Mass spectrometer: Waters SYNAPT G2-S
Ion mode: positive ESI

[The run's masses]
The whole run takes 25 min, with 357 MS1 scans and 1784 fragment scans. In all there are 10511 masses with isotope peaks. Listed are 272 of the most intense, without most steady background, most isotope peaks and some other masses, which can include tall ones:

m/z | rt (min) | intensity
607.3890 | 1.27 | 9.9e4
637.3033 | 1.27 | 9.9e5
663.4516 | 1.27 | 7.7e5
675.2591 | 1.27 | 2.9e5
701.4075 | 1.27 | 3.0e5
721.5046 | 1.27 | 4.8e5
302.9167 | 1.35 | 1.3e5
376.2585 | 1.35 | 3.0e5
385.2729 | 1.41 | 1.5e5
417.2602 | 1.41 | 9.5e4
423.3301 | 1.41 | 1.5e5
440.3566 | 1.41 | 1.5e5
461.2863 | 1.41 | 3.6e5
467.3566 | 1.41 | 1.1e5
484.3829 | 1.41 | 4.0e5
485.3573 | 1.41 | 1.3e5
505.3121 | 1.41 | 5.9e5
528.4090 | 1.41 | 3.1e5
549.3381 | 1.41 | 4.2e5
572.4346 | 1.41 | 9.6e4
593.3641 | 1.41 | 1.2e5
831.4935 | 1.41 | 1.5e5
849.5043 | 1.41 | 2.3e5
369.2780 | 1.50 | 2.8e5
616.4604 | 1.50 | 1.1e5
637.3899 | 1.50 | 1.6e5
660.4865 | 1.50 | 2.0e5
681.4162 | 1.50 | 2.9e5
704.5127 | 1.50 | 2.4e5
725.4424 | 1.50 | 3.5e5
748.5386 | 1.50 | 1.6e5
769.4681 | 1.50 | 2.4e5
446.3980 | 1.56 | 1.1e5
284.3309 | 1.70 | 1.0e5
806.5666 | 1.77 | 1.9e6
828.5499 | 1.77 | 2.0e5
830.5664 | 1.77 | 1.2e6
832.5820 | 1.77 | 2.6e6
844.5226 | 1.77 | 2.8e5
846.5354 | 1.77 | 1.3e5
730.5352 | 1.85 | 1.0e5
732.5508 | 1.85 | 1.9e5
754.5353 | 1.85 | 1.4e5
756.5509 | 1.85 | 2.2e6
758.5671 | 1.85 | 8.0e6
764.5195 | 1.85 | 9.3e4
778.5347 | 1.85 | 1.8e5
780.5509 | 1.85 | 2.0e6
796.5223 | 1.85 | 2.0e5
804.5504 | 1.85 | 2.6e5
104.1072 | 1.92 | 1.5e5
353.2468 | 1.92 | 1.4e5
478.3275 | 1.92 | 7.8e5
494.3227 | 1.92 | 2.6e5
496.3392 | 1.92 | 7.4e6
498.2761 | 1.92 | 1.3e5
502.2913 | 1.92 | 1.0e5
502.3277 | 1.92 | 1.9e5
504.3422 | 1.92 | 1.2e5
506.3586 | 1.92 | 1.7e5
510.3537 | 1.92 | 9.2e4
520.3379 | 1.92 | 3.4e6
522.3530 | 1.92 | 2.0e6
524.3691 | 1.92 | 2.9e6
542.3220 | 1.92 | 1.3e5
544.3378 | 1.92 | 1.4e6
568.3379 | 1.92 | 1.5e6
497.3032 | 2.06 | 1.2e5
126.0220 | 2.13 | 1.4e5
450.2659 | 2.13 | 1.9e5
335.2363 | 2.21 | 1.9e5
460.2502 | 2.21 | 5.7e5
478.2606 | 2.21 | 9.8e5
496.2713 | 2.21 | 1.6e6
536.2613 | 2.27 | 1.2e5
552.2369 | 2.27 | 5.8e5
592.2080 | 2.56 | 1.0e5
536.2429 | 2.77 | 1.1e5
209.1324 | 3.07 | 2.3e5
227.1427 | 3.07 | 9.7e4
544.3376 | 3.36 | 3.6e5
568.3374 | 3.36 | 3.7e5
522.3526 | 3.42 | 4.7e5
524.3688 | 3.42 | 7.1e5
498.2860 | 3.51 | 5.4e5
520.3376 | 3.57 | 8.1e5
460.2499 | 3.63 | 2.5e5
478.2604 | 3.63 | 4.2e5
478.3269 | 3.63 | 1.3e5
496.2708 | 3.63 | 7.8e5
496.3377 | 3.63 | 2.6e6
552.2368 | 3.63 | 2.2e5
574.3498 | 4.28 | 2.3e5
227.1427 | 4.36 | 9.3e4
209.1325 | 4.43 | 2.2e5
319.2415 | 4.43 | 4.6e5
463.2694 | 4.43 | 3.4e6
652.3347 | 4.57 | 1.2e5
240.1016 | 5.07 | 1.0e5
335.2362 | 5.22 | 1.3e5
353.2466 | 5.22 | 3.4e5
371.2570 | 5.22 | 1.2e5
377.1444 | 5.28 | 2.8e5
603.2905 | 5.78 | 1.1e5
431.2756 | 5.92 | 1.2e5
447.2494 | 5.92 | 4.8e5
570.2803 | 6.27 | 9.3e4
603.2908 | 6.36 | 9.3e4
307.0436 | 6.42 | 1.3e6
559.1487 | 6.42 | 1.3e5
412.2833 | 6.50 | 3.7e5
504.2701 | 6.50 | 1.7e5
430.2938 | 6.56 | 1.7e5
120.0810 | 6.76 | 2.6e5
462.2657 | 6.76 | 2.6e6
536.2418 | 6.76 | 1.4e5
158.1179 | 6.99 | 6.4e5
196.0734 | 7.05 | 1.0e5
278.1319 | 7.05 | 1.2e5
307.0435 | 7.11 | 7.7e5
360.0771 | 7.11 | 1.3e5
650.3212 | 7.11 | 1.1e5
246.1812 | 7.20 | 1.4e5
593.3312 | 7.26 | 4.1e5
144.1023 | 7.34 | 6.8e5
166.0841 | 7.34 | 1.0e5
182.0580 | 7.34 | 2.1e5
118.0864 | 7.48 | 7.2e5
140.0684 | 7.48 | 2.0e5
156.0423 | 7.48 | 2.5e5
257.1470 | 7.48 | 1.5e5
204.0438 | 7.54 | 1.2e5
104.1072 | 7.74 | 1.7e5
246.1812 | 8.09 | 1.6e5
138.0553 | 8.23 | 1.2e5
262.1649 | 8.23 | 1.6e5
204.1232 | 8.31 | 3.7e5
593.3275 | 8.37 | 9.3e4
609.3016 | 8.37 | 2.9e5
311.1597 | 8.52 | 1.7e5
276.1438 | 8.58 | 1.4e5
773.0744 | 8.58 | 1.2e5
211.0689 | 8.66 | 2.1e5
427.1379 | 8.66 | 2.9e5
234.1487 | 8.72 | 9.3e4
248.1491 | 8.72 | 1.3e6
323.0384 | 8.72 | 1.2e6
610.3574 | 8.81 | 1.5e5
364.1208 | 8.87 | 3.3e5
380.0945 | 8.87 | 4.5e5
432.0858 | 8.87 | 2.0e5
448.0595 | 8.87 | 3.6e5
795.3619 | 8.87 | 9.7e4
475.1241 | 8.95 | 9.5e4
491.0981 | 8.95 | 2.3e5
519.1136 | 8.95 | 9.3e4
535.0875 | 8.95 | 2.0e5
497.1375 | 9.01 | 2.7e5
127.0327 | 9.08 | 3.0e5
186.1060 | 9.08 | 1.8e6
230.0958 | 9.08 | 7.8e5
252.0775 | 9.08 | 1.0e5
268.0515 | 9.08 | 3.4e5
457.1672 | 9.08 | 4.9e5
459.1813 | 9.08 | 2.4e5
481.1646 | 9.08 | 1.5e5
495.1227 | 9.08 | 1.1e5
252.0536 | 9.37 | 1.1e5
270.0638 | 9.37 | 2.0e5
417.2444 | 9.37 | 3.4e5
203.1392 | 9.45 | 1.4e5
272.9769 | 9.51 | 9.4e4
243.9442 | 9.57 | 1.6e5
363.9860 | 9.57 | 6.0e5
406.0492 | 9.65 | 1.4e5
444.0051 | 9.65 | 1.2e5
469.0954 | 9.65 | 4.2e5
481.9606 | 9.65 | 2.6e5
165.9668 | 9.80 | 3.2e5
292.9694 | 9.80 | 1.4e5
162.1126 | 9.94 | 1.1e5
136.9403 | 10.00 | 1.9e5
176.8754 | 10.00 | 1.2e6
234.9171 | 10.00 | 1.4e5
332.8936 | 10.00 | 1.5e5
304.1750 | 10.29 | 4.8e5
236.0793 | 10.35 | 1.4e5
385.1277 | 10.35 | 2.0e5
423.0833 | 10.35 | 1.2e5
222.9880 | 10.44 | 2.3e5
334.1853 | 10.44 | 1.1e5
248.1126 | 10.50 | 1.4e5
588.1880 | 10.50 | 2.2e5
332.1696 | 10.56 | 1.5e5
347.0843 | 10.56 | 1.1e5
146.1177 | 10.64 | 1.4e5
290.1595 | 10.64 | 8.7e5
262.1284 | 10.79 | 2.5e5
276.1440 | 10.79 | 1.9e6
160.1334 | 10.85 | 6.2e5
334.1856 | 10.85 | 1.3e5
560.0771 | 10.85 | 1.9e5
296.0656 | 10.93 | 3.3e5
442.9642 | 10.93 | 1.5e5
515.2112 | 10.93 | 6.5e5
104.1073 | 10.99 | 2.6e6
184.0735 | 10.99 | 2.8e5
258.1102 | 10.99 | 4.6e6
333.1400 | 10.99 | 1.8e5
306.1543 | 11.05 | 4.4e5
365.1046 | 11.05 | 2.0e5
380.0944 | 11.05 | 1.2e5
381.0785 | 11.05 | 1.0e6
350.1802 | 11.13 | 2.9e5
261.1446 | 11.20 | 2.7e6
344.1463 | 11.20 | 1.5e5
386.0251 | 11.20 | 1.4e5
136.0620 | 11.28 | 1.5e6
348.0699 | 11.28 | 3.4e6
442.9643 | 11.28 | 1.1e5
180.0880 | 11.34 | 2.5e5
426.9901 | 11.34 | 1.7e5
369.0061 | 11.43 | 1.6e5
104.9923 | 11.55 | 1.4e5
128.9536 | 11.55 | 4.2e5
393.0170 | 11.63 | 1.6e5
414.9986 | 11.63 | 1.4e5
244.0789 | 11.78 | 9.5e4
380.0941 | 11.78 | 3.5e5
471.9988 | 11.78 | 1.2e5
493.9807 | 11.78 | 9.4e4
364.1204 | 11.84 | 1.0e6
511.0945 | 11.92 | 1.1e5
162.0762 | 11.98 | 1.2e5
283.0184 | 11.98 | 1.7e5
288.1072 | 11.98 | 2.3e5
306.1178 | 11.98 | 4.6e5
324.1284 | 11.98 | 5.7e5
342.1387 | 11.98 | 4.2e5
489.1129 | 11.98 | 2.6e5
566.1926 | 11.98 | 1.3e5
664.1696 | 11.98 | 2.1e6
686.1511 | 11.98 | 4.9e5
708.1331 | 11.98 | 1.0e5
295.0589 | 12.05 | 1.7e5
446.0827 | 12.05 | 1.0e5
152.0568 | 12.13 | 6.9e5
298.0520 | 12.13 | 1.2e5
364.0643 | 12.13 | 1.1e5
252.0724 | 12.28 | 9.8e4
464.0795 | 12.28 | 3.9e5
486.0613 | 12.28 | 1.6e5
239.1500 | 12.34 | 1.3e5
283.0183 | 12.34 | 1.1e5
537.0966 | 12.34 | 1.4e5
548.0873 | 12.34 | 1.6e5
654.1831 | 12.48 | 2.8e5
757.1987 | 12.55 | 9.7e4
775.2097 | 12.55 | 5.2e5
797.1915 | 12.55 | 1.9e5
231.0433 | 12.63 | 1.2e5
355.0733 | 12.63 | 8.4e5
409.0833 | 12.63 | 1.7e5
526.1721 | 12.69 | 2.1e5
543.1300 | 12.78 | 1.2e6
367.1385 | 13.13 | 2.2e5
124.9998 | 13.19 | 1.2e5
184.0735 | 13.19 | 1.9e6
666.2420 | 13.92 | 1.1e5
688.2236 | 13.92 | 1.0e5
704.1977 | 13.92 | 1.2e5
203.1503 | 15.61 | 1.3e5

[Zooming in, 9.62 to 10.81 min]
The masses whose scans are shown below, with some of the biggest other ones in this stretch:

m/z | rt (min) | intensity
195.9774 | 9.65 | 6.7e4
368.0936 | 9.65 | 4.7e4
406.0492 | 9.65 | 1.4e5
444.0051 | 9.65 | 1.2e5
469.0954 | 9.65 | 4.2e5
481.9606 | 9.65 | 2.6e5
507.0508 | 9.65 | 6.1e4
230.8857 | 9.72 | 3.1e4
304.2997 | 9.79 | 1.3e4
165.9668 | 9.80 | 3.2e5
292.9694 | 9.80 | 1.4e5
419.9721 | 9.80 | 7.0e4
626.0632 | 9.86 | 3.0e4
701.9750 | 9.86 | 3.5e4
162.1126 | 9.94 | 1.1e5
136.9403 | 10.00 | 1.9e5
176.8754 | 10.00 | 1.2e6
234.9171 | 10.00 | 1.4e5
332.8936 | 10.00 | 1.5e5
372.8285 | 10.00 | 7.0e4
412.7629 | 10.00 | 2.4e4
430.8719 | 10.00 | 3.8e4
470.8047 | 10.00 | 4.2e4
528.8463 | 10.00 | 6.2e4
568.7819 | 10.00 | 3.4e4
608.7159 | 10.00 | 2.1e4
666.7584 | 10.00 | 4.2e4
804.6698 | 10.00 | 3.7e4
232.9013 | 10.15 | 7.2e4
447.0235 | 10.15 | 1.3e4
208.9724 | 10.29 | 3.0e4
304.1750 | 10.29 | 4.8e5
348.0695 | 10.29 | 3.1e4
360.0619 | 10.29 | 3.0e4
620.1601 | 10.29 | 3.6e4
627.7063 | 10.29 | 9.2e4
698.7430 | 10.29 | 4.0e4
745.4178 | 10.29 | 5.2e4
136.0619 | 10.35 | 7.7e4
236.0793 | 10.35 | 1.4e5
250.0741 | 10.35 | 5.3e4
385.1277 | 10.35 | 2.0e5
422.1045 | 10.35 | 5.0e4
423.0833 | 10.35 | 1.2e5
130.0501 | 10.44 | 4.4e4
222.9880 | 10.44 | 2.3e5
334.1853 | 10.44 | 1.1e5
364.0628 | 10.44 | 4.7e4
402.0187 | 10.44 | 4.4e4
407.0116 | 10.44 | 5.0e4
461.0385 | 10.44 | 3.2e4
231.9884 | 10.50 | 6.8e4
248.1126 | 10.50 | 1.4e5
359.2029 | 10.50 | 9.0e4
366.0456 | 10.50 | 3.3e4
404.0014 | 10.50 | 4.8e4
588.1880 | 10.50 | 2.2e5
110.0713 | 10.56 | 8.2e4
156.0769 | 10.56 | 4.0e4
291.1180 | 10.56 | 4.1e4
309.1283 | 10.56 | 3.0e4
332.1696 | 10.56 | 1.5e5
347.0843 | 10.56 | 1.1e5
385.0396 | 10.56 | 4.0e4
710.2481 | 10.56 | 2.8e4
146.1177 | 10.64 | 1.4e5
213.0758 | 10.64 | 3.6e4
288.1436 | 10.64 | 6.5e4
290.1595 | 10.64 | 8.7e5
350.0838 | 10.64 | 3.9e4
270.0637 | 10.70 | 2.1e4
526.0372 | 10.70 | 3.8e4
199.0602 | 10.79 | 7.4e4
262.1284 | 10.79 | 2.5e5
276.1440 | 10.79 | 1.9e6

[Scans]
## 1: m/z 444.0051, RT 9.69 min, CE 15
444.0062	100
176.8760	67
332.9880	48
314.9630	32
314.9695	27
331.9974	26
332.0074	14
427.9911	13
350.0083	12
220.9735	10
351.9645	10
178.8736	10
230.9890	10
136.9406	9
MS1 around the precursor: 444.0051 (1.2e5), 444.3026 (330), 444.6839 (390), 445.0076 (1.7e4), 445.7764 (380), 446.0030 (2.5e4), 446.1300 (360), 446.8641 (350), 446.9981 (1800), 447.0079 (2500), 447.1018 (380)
Precursor loses C5H7NO3 to 314.9630.

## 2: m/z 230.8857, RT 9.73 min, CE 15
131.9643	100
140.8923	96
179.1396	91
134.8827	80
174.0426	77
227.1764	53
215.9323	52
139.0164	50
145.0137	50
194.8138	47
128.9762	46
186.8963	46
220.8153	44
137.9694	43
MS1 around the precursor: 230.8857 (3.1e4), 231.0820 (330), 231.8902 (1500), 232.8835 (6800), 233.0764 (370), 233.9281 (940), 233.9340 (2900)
Precursor loses CO2 to 186.8963.

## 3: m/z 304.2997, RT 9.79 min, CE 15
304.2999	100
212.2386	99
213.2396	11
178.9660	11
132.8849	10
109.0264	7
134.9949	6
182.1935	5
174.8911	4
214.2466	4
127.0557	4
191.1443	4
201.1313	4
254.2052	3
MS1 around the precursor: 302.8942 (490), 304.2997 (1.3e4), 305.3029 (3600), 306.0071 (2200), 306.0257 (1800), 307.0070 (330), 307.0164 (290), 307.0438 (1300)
[M]+ of C21H38N: Benzododecinium, CCCCCCCCCCCC[N+](C)(C)Cc1ccccc1, or an isomer much like it. (p = 0.93). Class: Benzene and substituted derivatives.
Peak assignments: 304.2999 = C21H38N+ precursor; 212.2386 = C14H30N+ (C7H8 lost)

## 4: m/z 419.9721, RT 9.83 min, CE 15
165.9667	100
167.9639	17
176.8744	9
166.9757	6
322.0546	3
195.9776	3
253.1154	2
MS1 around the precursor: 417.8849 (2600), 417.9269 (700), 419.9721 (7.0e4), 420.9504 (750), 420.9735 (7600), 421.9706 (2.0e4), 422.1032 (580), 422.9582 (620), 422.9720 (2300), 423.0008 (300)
Reads as inorganic or metal-containing ion. (p = 0.80)

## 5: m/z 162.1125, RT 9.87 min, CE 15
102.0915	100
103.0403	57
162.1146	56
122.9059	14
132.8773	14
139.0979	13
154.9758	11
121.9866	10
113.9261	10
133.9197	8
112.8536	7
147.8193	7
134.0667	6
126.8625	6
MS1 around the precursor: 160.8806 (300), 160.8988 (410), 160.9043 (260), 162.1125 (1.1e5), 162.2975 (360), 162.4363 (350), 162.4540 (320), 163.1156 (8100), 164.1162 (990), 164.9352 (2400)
Best ion formula, uncertain: C7H16NO3+.

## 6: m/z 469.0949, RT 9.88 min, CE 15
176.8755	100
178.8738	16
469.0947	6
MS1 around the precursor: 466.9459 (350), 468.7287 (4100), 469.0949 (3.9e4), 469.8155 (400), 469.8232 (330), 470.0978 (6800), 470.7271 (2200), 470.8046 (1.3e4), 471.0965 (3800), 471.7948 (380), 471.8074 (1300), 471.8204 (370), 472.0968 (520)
Reads as inorganic or metal-containing ion. (p = 0.80)

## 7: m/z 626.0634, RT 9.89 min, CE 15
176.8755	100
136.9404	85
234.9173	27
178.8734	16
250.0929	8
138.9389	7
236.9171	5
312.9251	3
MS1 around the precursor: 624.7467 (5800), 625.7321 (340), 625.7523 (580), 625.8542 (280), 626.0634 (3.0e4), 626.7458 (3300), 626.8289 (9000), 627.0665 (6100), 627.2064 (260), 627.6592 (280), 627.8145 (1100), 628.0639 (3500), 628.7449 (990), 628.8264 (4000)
Reads as inorganic or metal-containing ion. (p = 0.80)

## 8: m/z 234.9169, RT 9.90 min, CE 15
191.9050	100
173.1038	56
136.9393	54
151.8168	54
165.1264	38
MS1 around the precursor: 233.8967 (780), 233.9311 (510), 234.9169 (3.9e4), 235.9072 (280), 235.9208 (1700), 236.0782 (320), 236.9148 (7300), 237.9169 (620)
Ion formula C5HO7P2+; adduct and structure open. May be an in-source fragment. Some main peaks are unassigned, so the spectrum may be mixed.

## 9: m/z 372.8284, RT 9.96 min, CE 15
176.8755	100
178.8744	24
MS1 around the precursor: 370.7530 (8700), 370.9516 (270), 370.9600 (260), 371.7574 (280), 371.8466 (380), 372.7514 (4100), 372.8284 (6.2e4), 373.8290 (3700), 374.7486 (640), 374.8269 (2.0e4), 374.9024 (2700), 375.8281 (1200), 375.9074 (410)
Reads as inorganic or metal-containing ion. (p = 0.80)

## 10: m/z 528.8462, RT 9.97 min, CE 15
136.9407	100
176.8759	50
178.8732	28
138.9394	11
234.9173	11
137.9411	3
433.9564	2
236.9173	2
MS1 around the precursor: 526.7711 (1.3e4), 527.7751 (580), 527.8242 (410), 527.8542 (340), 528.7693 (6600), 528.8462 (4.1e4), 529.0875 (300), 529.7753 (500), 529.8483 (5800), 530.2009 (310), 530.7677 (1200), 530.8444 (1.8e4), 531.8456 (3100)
Reads as inorganic or metal-containing ion. (p = 0.80)

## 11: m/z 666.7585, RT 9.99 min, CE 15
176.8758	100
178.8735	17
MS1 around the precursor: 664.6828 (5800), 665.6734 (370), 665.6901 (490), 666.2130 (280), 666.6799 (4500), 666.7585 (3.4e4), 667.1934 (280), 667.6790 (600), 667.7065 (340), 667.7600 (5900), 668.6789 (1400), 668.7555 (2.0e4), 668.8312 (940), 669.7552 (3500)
Reads as inorganic or metal-containing ion. (p = 0.80)

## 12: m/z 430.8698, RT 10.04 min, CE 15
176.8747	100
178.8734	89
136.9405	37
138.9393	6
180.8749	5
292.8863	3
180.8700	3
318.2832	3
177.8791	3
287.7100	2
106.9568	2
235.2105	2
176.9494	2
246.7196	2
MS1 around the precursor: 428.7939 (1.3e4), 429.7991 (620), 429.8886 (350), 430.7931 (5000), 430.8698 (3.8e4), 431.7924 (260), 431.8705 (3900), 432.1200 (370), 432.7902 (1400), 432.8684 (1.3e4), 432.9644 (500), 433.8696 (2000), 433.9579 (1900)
Reads as inorganic or metal-containing ion. (p = 0.80)

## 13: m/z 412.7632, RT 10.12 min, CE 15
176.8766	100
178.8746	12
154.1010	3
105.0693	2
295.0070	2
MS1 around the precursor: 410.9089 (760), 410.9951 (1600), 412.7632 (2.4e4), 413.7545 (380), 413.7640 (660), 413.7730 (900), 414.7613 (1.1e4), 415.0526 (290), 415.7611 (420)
Reads as inorganic or metal-containing ion. (p = 0.80)

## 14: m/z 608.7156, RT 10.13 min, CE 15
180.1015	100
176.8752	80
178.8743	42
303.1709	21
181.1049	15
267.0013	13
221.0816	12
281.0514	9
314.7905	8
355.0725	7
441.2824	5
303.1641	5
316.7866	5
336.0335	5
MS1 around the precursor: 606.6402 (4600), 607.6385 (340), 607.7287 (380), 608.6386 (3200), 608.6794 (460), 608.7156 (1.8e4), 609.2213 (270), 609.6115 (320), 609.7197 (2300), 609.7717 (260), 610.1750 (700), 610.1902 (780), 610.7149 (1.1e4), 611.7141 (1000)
Reads as inorganic or metal-containing ion. This scan alone may not settle the call. (p = 0.78)

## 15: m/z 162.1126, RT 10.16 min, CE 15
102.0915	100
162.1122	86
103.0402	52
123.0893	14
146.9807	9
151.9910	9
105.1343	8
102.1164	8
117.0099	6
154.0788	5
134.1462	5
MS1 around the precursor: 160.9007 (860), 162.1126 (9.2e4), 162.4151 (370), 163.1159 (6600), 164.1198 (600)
Best ion formula, uncertain: C7H16NO3+. (p = 0.68).
Peak assignments: 162.1122 = C7H16NO3+ precursor; 102.0915 = C5H12NO+ (C2H4O2 lost)
Chance of each structure for C7H16NO3 [M]+: 0.49 Carnitine, C[N+](C)(C)CC(O)CC(=O)O; 0.51 none of these

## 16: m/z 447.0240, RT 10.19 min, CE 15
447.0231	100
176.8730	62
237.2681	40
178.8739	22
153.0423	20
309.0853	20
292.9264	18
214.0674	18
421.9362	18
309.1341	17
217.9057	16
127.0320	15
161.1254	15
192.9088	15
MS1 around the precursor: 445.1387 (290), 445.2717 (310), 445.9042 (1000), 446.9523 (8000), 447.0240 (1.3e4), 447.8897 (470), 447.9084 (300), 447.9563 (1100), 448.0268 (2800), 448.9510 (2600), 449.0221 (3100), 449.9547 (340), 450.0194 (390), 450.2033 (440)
Not annotated.

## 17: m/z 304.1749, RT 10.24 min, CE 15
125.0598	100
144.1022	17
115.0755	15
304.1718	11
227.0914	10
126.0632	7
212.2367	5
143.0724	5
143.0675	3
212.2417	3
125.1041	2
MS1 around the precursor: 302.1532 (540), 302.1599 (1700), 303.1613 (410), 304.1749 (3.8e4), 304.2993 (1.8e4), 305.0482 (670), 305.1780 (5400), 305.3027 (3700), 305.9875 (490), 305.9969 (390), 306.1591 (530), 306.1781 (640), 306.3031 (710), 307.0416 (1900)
Probably CAR 7:1;O2, C14H25NO6, as [M+H]+. (p = 0.77).
Peak assignments: 227.0914 = C11H15O5+; 144.1022 = C7H14NO2+; 125.0598 = C7H9O2+; 115.0755 = C6H11O2+

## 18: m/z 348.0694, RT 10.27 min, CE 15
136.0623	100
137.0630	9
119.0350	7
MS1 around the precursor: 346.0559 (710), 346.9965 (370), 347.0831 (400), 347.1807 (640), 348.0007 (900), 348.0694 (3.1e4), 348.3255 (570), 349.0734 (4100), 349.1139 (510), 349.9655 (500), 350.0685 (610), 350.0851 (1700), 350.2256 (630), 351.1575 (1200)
Likely adenosine 5'-monophosphate, Nc1ncnc2c1ncn2C1OC(COP(=O)(O)O)C(O)C1O or a close isomer (C10H14N5O7P, [M+H]+). (p = 0.84).
Peak assignments: 136.0623 = C5H6N5+; 119.0350 = C5H3N4+
Chance of each structure for C10H14N5O7P [M+H]+: 0.30 adenosine 5'-monophosphate, Nc1ncnc2c1ncn2C1OC(COP(=O)(O)O)C(O)C1O; 0.05 3'-AMP, Nc1ncnc2c1ncn2C1OC(CO)C(OP(=O)(O)O)C1O; 0.04 2'-Adenylic acid, Nc1ncnc2c1ncn2C1OC(CO)C(O)C1OP(=O)(O)O; 0.61 none of these

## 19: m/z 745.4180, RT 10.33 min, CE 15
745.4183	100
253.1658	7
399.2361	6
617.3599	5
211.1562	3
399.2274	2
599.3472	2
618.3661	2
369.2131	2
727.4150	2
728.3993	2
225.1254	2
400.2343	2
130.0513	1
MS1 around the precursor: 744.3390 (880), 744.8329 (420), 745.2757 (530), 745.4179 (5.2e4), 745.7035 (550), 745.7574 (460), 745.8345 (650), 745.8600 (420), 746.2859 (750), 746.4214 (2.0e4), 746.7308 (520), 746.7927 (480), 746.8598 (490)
Likely formula C31H56N10O11 ([M+H]+, ion C31H57N10O11+). (p = 0.76).
Peak assignments: 745.4183 = C31H57N10O11+ precursor; 599.3472 = C21H47N10O10+; 225.1254 = C14H15N3+•; 211.1562 = C10H19N4O+

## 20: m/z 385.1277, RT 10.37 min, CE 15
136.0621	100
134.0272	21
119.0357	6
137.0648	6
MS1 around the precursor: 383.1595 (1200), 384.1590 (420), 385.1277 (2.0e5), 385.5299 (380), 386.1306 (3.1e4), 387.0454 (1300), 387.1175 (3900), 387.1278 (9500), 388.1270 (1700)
[M+H]+ of C14H20N6O5S: S-adenosylhomocysteine, Nc1ncnc2c1ncn2C1OC(CSCCC(N)C(=O)O)C(O)C1O, or an isomer much like it. (p = 0.97). Class: 5'-deoxyribonucleosides.
Peak assignments: 136.0621 = C5H6N5+; 134.0272 = C4H8NO2S+; 119.0357 = C5H3N4+
Chance of each structure for C14H20N6O5S [M+H]+: 0.40 S-adenosylhomocysteine, Nc1ncnc2c1ncn2C1OC(CSCCC(N)C(=O)O)C(O)C1O; 0.60 none of these

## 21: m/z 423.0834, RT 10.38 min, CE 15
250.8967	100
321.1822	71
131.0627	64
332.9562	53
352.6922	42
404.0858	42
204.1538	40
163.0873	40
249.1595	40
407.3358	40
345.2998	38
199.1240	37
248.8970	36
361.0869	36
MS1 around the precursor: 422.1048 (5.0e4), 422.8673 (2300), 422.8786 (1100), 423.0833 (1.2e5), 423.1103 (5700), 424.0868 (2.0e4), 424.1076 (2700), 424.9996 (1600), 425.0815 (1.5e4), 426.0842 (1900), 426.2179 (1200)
Elutes with scan 20, and together they fit one molecule, C14H20N6O5S, as [M+H]+ there and [M+K]+ here. The ion is then C14H20KN6O5S+.

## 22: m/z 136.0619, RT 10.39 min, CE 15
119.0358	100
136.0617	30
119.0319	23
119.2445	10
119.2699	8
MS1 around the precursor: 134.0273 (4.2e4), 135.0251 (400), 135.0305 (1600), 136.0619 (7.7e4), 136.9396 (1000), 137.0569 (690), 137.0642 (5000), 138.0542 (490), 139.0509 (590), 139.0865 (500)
Ion formula C5H6N5+; adduct and structure open. (p = 0.96). Class: Imidazopyrimidines. This scan alone may not settle the call.
Peak assignments: 136.0617 = C5H6N5+ precursor; 119.0358 = C5H3N4+ (NH3 lost)

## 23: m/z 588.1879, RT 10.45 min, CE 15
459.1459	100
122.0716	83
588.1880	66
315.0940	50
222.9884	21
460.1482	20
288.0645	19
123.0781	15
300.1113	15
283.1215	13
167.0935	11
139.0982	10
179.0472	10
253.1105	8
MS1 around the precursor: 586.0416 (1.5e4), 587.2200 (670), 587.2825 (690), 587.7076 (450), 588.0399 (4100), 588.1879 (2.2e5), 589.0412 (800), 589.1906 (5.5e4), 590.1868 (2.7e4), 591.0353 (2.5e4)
Likely formula C22H33N7O8S2 ([M+H]+, ion C22H34N7O8S2+). (p = 0.87).
Peak assignments: 588.1880 = C22H34N7O8S2+ precursor; 253.1105 = C10H21O5S+; 167.0935 = C7H11N4O+; 139.0982 = C6H11N4+; 122.0716 = C6H8N3+
Chance of each structure for C22H33N7O8S2 [M+H]+: 0.15 CC(=C(CCO)SSCC(NC(=O)CCC(N)C(=O)O)C(=O)NCC(=O)O)N(C=O)Cc1cnc(C)nc1N (in silico); 0.85 none of these

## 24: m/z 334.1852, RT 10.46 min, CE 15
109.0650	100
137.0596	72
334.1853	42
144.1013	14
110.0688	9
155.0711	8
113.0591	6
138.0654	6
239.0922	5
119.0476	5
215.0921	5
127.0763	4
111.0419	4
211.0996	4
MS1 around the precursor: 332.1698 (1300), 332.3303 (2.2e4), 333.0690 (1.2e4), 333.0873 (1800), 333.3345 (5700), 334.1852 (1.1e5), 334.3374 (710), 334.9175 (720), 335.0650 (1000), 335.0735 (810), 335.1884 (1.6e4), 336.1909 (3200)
A weak lead: CAR 8:1;O3, C15H27NO7, [M+H]+. (p = 0.66).
Peak assignments: 334.1853 = C15H28NO7+ precursor; 239.0922 = C12H15O5+; 215.0921 = C10H15O5+; 155.0711 = C8H11O3+; 144.1013 = C7H14NO2+; 137.0596 = C8H9O2+; 127.0763 = C7H11O2+; 113.0591 = C6H9O2+; 109.0650 = C7H9O+

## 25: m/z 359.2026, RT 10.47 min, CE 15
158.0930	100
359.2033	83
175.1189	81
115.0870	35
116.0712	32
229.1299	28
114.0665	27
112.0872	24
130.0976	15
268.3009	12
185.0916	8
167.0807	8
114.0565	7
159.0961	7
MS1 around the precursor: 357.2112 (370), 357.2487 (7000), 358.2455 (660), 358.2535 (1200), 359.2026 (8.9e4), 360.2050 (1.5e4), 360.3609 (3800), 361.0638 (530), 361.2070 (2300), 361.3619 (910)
Likely formula C14H26N6O5 ([M+H]+, ion C14H27N6O5+). (p = 0.90).
Peak assignments: 359.2033 = C14H27N6O5+ precursor; 229.1299 = C9H17N4O3+; 185.0916 = C8H13N2O3+; 175.1189 = C6H15N4O2+; 158.0930 = C6H12N3O2+; 130.0976 = C5H12N3O+; 116.0712 = C5H10NO2+; 115.0870 = C5H11N2O+; 114.0665 = C4H8N3O+; 112.0872 = C5H10N3+

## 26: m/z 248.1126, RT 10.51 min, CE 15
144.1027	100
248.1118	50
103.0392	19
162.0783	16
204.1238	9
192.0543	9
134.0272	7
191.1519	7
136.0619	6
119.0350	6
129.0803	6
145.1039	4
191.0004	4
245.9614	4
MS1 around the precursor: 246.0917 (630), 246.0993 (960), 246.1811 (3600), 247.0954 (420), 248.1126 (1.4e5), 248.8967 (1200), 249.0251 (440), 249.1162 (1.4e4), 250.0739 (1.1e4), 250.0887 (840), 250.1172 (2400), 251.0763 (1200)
Best ion formula, uncertain: C10H18NO6+. This scan alone may not settle the call. (p = 0.83).
Peak assignments: 248.1118 = C10H18NO6+ precursor; 204.1238 = C9H18NO4+ (CO2 lost); 144.1027 = C7H14NO2+; 119.0350 = C4H7O4+; 103.0392 = C4H7O3+
Chance of each structure for C10H17NO6 [M+H]+: 0.14 Malonylcarnitine, C[N+](C)(C)CC(CC(=O)[O-])OC(=O)CC(=O)O; 0.03 4-(2-carboxyacetyl)oxy-2-(propylamino)butanoic acid, CCCNC(CCOC(=O)CC(=O)O)C(=O)O; 0.83 none of these

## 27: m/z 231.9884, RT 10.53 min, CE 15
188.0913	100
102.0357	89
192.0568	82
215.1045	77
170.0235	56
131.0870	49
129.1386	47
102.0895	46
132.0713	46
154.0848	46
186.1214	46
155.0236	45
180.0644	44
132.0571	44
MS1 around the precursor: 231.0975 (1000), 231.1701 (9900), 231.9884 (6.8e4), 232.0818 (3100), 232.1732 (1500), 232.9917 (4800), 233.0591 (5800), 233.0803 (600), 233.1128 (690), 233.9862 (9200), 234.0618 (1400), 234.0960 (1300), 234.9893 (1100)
Unassigned.

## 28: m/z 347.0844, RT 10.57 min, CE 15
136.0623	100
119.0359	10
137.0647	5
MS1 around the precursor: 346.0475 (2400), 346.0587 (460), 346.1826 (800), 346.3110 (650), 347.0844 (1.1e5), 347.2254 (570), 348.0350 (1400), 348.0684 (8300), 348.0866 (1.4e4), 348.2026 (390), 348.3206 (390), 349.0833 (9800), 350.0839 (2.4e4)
Tentatively NCC1OC(n2cnc3c(N)ncnc32)C(O)C1OP(=O)(O)O or a related isomer (C10H15N6O6P, [M+H]+). (p = 0.51).
Peak assignments: 136.0623 = C5H6N5+; 119.0359 = C5H3N4+
Chance of each structure for C10H15N6O6P [M+H]+: 0.26 NCC1OC(n2cnc3c(N)ncnc32)C(O)C1OP(=O)(O)O; 0.03 Nc1ncnc2c1ncn2C1OC(CO)C(OP(N)(=O)O)C1O (in silico); 0.71 none of these

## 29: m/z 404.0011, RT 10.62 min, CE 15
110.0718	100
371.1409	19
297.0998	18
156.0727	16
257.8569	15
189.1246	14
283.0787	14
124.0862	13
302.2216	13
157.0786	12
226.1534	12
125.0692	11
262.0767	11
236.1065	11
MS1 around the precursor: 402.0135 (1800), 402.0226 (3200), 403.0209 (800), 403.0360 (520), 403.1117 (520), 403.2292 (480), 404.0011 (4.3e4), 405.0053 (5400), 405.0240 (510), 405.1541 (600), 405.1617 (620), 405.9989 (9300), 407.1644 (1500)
Low-mass fragments fit 124.0862 C6H10N3+.

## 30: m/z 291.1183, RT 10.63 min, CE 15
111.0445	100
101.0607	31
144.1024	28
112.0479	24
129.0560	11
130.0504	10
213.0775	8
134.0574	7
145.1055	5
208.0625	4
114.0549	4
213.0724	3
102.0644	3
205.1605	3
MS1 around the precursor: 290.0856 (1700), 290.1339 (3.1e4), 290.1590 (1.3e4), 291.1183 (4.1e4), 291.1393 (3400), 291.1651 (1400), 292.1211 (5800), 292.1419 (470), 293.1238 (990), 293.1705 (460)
Best ion formula, uncertain: C11H19N2O7+. This ion alone may not settle the call. (p = 0.66).
Peak assignments: 144.1024 = C7H14NO2+; 130.0504 = C5H8NO3+; 111.0445 = C6H7O2+; 101.0607 = C5H9O2+

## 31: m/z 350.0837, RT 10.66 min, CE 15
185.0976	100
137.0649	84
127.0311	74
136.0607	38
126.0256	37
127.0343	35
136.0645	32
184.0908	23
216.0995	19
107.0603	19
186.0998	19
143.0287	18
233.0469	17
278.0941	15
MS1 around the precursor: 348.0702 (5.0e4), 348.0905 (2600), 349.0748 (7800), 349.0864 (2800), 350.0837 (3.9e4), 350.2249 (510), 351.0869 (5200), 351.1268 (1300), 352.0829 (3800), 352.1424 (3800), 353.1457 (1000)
Low-mass fragments fit 107.0603 C6H7N2+.

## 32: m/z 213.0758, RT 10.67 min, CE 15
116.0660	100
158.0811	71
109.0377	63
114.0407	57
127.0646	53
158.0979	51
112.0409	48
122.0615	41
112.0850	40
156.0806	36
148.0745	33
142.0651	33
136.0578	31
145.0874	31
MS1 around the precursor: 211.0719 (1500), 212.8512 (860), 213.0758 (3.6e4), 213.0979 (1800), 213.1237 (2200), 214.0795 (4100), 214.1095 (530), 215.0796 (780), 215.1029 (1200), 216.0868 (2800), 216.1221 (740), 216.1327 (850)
Low-mass fragments fit 142.0651 C10H8N+.

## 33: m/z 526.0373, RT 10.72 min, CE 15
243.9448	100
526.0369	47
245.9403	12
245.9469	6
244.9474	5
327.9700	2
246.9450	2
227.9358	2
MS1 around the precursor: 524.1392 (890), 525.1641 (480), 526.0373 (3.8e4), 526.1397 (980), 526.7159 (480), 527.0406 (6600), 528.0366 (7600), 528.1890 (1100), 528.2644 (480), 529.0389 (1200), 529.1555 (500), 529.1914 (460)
Reads as inorganic or metal-containing ion. (p = 0.80)

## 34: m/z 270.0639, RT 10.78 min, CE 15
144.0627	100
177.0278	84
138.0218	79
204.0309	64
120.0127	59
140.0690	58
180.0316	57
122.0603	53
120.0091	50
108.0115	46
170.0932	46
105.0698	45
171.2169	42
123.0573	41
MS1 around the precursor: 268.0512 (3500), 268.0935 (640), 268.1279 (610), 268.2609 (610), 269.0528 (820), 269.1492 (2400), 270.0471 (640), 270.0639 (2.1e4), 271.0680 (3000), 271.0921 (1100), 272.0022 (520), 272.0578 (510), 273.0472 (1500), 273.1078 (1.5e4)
Ion formula C8H16NO7S+; adduct and structure open. This scan alone may not settle the call.

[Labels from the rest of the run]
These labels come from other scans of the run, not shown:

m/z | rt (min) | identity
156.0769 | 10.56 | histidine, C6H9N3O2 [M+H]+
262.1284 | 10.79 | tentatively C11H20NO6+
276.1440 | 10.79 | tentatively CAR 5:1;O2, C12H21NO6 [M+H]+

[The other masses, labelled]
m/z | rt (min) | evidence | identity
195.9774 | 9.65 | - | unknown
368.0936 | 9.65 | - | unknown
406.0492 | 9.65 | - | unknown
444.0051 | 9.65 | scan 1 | unknown
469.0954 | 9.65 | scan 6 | probably an inorganic or metal-containing ion
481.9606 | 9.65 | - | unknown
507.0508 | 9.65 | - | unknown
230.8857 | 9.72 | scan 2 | unknown
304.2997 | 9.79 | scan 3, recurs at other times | Benzododecinium or an isomer, C21H38N [M]+, usually a lab contaminant (perhaps background, or a peak's tail)
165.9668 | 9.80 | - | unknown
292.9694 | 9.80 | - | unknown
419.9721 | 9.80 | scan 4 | probably an inorganic or metal-containing ion
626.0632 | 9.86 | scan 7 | probably an inorganic or metal-containing ion
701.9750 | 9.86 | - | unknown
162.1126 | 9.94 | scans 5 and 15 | tentatively C7H16NO3+
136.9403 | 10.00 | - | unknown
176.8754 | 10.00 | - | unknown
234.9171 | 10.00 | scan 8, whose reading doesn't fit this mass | unknown
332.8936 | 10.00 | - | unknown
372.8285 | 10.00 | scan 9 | probably an inorganic or metal-containing ion
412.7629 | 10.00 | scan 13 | probably an inorganic or metal-containing ion
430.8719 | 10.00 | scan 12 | probably an inorganic or metal-containing ion
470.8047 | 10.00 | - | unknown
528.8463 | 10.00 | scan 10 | probably an inorganic or metal-containing ion
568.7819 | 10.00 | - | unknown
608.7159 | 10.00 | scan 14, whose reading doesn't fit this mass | unknown
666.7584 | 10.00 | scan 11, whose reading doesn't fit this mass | unknown
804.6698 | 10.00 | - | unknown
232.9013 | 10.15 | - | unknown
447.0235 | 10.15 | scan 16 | unknown
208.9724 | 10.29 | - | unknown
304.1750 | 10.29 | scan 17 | likely CAR 7:1;O2, C14H25NO6 [M+H]+
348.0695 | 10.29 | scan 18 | likely adenosine 5'-monophosphate or an isomer, C10H14N5O7P [M+H]+
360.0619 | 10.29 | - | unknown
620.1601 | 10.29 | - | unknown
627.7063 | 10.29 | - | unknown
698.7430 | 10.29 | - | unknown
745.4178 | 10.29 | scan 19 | probably C31H56N10O11 [M+H]+
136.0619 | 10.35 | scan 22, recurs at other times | probably C5H6N5+ (perhaps background, or a peak's tail)
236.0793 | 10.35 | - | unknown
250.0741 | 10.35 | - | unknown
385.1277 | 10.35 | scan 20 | S-adenosylhomocysteine or an isomer, C14H20N6O5S [M+H]+
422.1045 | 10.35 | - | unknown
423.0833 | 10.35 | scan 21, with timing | probably [M+K]+ of the molecule that gives 385.1277 (S-adenosylhomocysteine or an isomer)
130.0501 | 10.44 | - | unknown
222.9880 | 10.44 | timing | probably an in-source fragment of the molecule that gives 588.1880 (C22H33N7O8S2)
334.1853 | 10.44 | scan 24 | tentatively CAR 8:1;O3, C15H27NO7 [M+H]+
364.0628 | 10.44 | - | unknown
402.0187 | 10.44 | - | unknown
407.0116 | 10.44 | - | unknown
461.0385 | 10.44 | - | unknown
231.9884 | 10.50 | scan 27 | unknown
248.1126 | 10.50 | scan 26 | tentatively C10H18NO6+
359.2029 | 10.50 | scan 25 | probably C14H26N6O5 [M+H]+
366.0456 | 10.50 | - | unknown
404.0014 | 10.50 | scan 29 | unknown
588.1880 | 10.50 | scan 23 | probably C22H33N7O8S2 [M+H]+
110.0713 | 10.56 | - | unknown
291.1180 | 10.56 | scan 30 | tentatively C11H19N2O7+
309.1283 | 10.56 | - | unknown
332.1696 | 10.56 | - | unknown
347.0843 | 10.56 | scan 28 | tentatively NCC1OC(n2cnc3c(N)ncnc32)C(O)C1OP(=O)(O)O or an isomer, C10H15N6O6P [M+H]+
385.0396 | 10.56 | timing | probably [M+K]+ of the molecule that gives 347.0843 (tentatively NCC1OC(n2cnc3c(N)ncnc32)C(O)C1OP(=O)(O)O or an isomer)
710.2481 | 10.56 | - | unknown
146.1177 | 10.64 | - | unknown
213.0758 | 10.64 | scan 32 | unknown
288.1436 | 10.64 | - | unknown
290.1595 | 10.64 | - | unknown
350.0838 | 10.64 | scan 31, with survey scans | probably an isotope peak of 347.0843
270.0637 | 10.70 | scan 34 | probably C8H16NO7S+
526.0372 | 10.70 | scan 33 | probably an inorganic or metal-containing ion
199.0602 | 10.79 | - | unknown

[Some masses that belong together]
- At 10.35 min, 2 masses probably come from one molecule, S-adenosylhomocysteine or an isomer (C14H20N6O5S): 385.1277 [M+H]+ and 423.0833 [M+K]+.
- At 10.50 min, 2 masses probably come from one molecule, C22H33N7O8S2: 588.1880 [M+H]+ and 222.9880 fragment.
- At 10.56 min, 2 masses probably come from one molecule, tentatively NCC1OC(n2cnc3c(N)ncnc32)C(O)C1OP(=O)(O)O or an isomer (C10H15N6O6P): 347.0843 [M+H]+ and 385.0396 [M+K]+.